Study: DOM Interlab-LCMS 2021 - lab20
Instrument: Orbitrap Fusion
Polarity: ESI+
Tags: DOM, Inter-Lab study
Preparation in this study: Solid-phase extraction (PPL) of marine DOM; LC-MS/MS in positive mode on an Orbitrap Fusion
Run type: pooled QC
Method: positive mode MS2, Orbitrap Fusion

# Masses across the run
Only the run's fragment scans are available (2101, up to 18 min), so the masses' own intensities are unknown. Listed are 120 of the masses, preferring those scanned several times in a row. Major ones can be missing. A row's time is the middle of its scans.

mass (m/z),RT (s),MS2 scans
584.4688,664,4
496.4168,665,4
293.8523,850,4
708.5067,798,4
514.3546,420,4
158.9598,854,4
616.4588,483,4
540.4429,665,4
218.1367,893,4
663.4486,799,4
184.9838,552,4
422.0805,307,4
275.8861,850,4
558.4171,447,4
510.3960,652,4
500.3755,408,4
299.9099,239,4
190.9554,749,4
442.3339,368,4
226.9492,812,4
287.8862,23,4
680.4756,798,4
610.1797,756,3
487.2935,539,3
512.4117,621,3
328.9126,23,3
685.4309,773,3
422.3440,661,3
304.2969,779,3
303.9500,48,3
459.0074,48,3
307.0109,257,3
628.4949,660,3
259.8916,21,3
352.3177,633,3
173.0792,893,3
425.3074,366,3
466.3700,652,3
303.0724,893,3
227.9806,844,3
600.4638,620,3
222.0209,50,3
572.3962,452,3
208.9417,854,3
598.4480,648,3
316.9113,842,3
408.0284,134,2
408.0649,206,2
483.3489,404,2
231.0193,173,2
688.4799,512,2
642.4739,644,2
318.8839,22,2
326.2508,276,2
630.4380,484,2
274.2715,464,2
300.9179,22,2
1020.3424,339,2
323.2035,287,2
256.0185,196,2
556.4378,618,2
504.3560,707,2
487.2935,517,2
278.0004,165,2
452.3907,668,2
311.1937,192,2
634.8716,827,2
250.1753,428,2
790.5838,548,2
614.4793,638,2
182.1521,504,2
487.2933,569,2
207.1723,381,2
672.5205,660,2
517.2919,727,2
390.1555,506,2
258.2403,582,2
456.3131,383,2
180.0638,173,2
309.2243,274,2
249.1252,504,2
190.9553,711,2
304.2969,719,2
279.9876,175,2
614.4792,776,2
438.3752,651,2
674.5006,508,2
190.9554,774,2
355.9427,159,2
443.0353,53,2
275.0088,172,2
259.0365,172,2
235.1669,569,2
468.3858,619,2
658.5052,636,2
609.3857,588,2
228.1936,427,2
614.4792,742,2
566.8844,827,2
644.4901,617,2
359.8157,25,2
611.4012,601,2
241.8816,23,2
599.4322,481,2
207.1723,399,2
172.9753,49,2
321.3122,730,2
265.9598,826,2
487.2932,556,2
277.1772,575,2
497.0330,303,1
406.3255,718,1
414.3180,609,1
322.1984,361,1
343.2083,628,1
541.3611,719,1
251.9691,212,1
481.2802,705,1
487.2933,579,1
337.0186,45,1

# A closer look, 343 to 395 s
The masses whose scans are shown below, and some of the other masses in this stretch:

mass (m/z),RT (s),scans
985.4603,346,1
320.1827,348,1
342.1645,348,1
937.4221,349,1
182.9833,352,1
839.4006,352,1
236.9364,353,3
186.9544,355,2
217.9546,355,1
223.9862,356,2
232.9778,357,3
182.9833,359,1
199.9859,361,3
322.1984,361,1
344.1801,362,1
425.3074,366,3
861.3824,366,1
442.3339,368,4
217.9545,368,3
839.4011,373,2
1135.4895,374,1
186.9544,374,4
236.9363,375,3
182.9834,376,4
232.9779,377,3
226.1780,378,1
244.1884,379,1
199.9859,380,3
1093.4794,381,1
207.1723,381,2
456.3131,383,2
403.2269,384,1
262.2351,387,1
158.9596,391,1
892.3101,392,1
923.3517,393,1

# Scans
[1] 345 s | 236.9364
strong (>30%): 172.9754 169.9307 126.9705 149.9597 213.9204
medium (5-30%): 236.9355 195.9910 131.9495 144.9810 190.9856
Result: Likely inorganic or metal-containing ion.

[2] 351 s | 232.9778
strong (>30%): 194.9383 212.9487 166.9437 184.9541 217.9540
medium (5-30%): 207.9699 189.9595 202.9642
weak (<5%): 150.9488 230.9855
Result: Likely inorganic or metal-containing ion.

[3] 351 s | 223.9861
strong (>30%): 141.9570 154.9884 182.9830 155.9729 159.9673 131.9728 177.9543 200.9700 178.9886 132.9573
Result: Likely inorganic or metal-containing ion.

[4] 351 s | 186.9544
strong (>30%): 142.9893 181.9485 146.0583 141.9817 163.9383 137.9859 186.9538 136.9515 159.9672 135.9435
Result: Likely inorganic or metal-containing ion.

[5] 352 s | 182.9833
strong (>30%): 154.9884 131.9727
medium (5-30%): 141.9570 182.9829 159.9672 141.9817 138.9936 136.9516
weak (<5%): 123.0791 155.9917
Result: Likely inorganic or metal-containing ion.

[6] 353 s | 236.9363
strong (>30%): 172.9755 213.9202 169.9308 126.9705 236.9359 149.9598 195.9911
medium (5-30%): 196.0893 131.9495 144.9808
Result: Likely inorganic or metal-containing ion.

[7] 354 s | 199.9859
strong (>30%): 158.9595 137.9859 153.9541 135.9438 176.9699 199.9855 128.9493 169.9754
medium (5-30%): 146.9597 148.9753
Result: Likely inorganic or metal-containing ion.

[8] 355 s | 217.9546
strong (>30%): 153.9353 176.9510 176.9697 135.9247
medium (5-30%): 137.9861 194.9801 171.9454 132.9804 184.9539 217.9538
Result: Likely inorganic or metal-containing ion.

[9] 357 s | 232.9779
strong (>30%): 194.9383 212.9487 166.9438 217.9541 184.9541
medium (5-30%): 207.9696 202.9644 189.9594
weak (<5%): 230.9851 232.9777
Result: Likely inorganic or metal-containing ion.

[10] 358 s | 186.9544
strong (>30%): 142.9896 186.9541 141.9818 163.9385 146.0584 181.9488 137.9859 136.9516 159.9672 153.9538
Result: Likely inorganic or metal-containing ion.

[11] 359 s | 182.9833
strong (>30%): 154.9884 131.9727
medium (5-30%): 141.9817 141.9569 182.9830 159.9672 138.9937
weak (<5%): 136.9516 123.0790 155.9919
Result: Likely inorganic or metal-containing ion.

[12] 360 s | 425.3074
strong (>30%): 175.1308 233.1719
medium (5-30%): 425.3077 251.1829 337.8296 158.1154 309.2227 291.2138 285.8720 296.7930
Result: Ion C21H45O8+, likely [M+H]+ of C21H44O8; structure open.
Peak formulas, by exact mass:
m/z 175.1308 C9H19O3+
m/z 233.1719 C12H25O4+ (C9H20O4 lost)
m/z 251.1829 C12H27O5+ (C9H18O3 lost)
m/z 291.2138 C15H31O5+ (C6H14O3 lost)
m/z 309.2227 C15H33O6+ (C6H12O2 lost)
m/z 425.3077 C21H45O8+ precursor

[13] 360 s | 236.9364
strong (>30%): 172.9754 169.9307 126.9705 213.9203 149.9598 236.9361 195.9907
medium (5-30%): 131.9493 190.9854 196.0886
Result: Likely inorganic or metal-containing ion.

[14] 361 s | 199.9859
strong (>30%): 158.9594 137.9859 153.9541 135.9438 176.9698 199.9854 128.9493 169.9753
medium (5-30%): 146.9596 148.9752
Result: Likely inorganic or metal-containing ion.

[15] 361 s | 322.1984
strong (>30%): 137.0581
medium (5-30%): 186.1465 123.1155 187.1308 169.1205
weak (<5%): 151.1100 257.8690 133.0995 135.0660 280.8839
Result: Ion C18H28NO4+, likely [M+H]+ of C18H27NO4; structure open. Likely class: Phenols.
Peak formulas, by exact mass:
m/z 123.1155 C9H15+ (C9H13NO4 lost)
m/z 137.0581 C8H9O2+ (C10H19NO2 lost)
m/z 151.1100 C10H15O+ (C8H13NO3 lost)
m/z 169.1205 C10H17O2+ (C8H11NO2 lost)
m/z 186.1465 C10H20NO2+ (C8H8O2 lost)
m/z 187.1308 C10H19O3+ (C8H9NO lost)
Ranked candidates for C18H27NO4 [M+H]+:
COc1cc(CNC(=O)CCCCC=CC(C)CO)ccc1O 8%
COc1cc(CNC(=O)CCCCCCCC(C)=O)ccc1O (in silico) 7%
COc1cc(CNC(=O)CCCCC2OC2C(C)C)ccc1O 5%
not listed 80%

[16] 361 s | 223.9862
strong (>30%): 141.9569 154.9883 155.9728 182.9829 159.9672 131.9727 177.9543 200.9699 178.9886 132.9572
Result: Likely inorganic or metal-containing ion.

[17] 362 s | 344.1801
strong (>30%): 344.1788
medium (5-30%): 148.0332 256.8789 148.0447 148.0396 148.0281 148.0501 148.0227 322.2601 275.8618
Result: Elutes with scan 15, and the two masses fit one molecule, C18H27NO4, as [M+H]+ there and [M+Na]+ here. The ion is then C18H27NNaO4+.

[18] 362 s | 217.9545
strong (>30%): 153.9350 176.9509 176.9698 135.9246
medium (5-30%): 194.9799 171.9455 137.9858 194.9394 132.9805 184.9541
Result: Likely inorganic or metal-containing ion.

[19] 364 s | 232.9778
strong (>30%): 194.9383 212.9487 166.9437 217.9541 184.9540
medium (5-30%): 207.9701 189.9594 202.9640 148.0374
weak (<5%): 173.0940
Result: Likely inorganic or metal-containing ion.

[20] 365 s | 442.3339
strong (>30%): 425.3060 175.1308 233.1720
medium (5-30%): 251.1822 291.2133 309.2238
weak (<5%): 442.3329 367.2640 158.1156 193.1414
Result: Elutes with scan 12, and the two masses fit one molecule, C21H44O8, as [M+H]+ there and [M+NH4]+ here. That would make the ion C21H48NO8+.
Peak formulas, by exact mass:
m/z 175.1308 C9H19O3+
m/z 233.1720 C12H25O4+
m/z 251.1822 C12H27O5+ (C9H21NO3 lost)
m/z 309.2238 C15H33O6+ (C6H15NO2 lost)
m/z 367.2640 C18H39O7+ (C3H9NO lost)
m/z 425.3060 C21H45O8+ (NH3 lost)
m/z 442.3329 C21H48NO8+ precursor

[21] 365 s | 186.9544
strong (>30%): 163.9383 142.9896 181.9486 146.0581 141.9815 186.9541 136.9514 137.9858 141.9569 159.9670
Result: Likely inorganic or metal-containing ion.

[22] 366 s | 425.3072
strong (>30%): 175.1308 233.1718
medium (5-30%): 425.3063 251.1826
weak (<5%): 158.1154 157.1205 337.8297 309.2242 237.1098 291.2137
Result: Ion C21H45O8+, likely [M+H]+ of C21H44O8; structure open. Likely class: Organooxygen compounds.
Peak formulas, by exact mass:
m/z 157.1205 C9H17O2+
m/z 175.1308 C9H19O3+
m/z 233.1718 C12H25O4+ (C9H20O4 lost)
m/z 251.1826 C12H27O5+ (C9H18O3 lost)
m/z 425.3063 C21H45O8+ precursor

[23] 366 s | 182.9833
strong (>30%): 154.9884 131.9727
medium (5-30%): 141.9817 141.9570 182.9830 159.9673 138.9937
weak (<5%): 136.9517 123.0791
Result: Likely inorganic or metal-containing ion.

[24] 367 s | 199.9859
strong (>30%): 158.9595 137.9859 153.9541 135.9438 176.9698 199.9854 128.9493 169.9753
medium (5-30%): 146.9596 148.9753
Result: Likely inorganic or metal-containing ion.

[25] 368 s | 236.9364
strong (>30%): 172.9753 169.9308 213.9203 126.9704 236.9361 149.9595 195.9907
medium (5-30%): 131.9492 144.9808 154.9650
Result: Likely inorganic or metal-containing ion.

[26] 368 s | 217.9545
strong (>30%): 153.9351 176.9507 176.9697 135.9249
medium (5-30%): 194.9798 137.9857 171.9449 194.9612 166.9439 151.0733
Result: Likely inorganic or metal-containing ion.

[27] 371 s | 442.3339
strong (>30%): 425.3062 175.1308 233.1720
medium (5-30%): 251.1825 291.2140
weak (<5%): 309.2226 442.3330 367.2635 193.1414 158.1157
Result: Comes out with scan 12, and together they fit one molecule, C21H44O8, as [M+H]+ there and [M+NH4]+ here. So this ion is probably C21H48NO8+.
Peak formulas, by exact mass:
m/z 175.1308 C9H19O3+
m/z 233.1720 C12H25O4+
m/z 251.1825 C12H27O5+ (C9H21NO3 lost)
m/z 425.3062 C21H45O8+ (NH3 lost)
m/z 442.3330 C21H48NO8+ precursor

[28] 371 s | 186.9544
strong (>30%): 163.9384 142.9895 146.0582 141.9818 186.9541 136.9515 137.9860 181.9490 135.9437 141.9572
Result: Likely inorganic or metal-containing ion.

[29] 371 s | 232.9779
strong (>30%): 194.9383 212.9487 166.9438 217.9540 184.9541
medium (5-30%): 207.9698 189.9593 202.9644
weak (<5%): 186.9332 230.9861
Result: Likely inorganic or metal-containing ion.

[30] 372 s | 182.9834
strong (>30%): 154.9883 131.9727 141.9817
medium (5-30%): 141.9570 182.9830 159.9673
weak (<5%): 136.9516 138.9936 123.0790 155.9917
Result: Likely inorganic or metal-containing ion.

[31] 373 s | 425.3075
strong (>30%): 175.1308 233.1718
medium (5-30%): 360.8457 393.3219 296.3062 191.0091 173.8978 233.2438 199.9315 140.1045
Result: Likely PPG (7), CC(O)COC(C)COC(C)COC(C)COC(C)COC(C)COC(C)CO (C21H44O8, [M+H]+).
Peak formulas, by exact mass:
m/z 175.1308 C9H19O3+
m/z 233.1718 C12H25O4+ (C9H20O4 lost)
Ranked candidates for C21H44O8 [M+H]+:
PPG (7), CC(O)COC(C)COC(C)COC(C)COC(C)COC(C)COC(C)CO 77%
not listed 23%

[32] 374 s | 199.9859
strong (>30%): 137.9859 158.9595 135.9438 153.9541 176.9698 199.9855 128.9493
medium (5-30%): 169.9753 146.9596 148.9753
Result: Likely inorganic or metal-containing ion.

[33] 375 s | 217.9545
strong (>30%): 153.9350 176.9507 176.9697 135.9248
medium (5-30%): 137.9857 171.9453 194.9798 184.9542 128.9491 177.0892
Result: Likely inorganic or metal-containing ion.

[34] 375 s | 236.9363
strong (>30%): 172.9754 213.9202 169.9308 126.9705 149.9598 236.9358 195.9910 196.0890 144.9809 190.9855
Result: Likely inorganic or metal-containing ion.

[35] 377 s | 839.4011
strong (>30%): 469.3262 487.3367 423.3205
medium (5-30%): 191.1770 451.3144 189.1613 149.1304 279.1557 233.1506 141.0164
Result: Unknown.

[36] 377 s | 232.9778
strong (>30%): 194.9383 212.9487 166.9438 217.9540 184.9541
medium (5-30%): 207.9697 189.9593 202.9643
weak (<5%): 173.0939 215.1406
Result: Likely inorganic or metal-containing ion.

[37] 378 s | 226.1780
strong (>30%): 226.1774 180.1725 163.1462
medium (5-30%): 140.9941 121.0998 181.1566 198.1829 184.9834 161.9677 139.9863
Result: The ion is C13H24NO2+.
Peak formulas, by exact mass:
m/z 121.0998 C9H13+ (C4H11NO2 lost)
m/z 163.1462 C12H19+ (CH5NO2 lost)
m/z 180.1725 C12H22N+ (CH2O2 lost)
m/z 181.1566 C12H21O+ (CH3NO lost)
m/z 198.1829 C12H24NO+ (CO lost)
m/z 226.1774 C13H24NO2+ precursor

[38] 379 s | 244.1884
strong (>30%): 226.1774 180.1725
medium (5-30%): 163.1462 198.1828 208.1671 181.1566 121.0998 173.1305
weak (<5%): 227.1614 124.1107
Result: Ion C13H26NO3+, likely [M+H]+ of C13H25NO3; structure open. Likely class: Fatty Acyls.
Peak formulas, by exact mass:
m/z 121.0998 C9H13+
m/z 163.1462 C12H19+
m/z 173.1305 C13H17+
m/z 180.1725 C12H22N+ (CH2O2 + H2O lost)
m/z 181.1566 C12H21O+ (CH5NO2 lost)
m/z 198.1828 C12H24NO+ (CH2O2 lost)
m/z 208.1671 C13H22NO+ (2 H2O lost)
m/z 226.1774 C13H24NO2+ (H2O lost)
Ranked candidates for C13H25NO3 [M+H]+:
13-amino-13-oxotridecanoic acid, NC(=O)CCCCCCCCCCCC(=O)O (in silico) 21%
not listed 79%

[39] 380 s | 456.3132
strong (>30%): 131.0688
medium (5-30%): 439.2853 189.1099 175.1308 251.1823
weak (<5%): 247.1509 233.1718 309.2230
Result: Ion C21H46NO9+, likely [M+NH4]+ of C21H42O9; structure open.
Peak formulas, by exact mass:
m/z 131.0688 C6H11O3+
m/z 175.1308 C9H19O3+
m/z 189.1099 C9H17O4+
m/z 247.1509 C12H23O5+
m/z 251.1823 C12H27O5+
m/z 439.2853 C21H43O9+ (NH3 lost)
Ranked candidates for C21H42O9 [M+NH4]+:
CC(O)COC(C)COC(C)COC(C)COC(C)COC(C)COC(C)C(=O)O (in silico) 19%
CC(O)COC(C)COC(C)COC(C)COC(C)COC(C)COCCC(=O)O 4%
not listed 77%

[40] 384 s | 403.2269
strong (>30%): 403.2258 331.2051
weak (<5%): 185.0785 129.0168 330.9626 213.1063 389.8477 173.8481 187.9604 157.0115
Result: Tentative composition C18H36NaO8+. Likely class: Carboxylic acids and derivatives.
Peak formulas, by exact mass:
m/z 331.2051 C15H32NaO6+ (C3H4O2 lost)
m/z 403.2258 C18H36NaO8+ precursor

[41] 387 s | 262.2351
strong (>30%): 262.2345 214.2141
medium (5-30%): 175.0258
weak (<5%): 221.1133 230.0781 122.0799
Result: Tentative composition C14H32NO3+.
Peak formulas, by exact mass:
m/z 214.2141 C13H28NO+ (CH4O2 lost)
m/z 262.2345 C14H32NO3+ precursor

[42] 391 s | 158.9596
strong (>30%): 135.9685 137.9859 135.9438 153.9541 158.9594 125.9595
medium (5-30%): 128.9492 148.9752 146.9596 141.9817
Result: Likely inorganic or metal-containing ion.

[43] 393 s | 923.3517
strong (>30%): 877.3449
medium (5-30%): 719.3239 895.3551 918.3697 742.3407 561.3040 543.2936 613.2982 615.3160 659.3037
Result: Precursor loses CO to 895.3551, CH2O2 to 877.3449.

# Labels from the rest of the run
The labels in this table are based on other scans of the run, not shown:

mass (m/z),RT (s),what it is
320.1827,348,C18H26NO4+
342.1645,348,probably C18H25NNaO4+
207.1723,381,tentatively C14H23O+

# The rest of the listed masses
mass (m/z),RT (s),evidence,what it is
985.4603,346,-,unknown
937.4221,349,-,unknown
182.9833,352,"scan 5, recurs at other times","probably an inorganic or metal-containing ion (perhaps background, or a peak's tail)"
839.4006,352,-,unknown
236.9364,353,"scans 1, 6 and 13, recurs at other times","probably an inorganic or metal-containing ion (perhaps background, or a peak's tail)"
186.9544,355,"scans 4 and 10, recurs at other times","probably an inorganic or metal-containing ion (perhaps background, or a peak's tail)"
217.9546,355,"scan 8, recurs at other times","probably an inorganic or metal-containing ion (perhaps background, or a peak's tail)"
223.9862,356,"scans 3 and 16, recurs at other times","probably an inorganic or metal-containing ion (perhaps background, or a peak's tail)"
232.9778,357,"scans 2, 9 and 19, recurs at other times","probably an inorganic or metal-containing ion (perhaps background, or a peak's tail)"
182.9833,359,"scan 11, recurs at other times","probably an inorganic or metal-containing ion (perhaps background, or a peak's tail)"
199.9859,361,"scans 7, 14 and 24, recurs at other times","probably an inorganic or metal-containing ion (perhaps background, or a peak's tail)"
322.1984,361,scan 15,probably C18H27NO4 [M+H]+
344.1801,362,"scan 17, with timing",probably [M+Na]+ of the molecule that gives 322.1984 (C18H27NO4)
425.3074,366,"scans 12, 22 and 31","likely PPG (7), C21H44O8 [M+H]+, usually a lab contaminant"
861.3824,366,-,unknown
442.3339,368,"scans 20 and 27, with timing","probably [M+NH4]+ of the molecule that gives 425.3074 (likely PPG (7)), usually a lab contaminant"
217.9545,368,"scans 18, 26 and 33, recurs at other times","probably an inorganic or metal-containing ion (perhaps background, or a peak's tail)"
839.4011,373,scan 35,unknown
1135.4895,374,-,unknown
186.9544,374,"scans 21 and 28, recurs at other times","probably an inorganic or metal-containing ion (perhaps background, or a peak's tail)"
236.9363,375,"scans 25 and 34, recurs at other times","probably an inorganic or metal-containing ion (perhaps background, or a peak's tail)"
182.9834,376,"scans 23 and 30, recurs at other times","probably an inorganic or metal-containing ion (perhaps background, or a peak's tail)"
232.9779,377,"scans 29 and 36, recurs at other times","probably an inorganic or metal-containing ion (perhaps background, or a peak's tail)"
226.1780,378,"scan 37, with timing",probably [M+H-H2O]+ of the molecule that gives 244.1884 (C13H25NO3)
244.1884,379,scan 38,probably C13H25NO3 [M+H]+
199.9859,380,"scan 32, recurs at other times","probably an inorganic or metal-containing ion (perhaps background, or a peak's tail)"
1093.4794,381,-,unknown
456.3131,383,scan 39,probably C21H42O9 [M+NH4]+
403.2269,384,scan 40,tentatively C18H36NaO8+
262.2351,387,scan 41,tentatively C14H32NO3+
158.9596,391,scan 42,probably an inorganic or metal-containing ion
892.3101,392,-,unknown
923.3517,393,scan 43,unknown

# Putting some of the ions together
- At 361 s, 2 masses probably come from one molecule, C18H27NO4: 322.1984 [M+H]+ and 344.1801 [M+Na]+.
- At 366 s, 2 masses probably come from one molecule, likely PPG (7) (C21H44O8), usually a lab contaminant: 425.3074 [M+H]+ and 442.3339 [M+NH4]+.
- At 379 s, 2 masses probably come from one molecule, C13H25NO3: 244.1884 [M+H]+ and 226.1780 [M+H-H2O]+.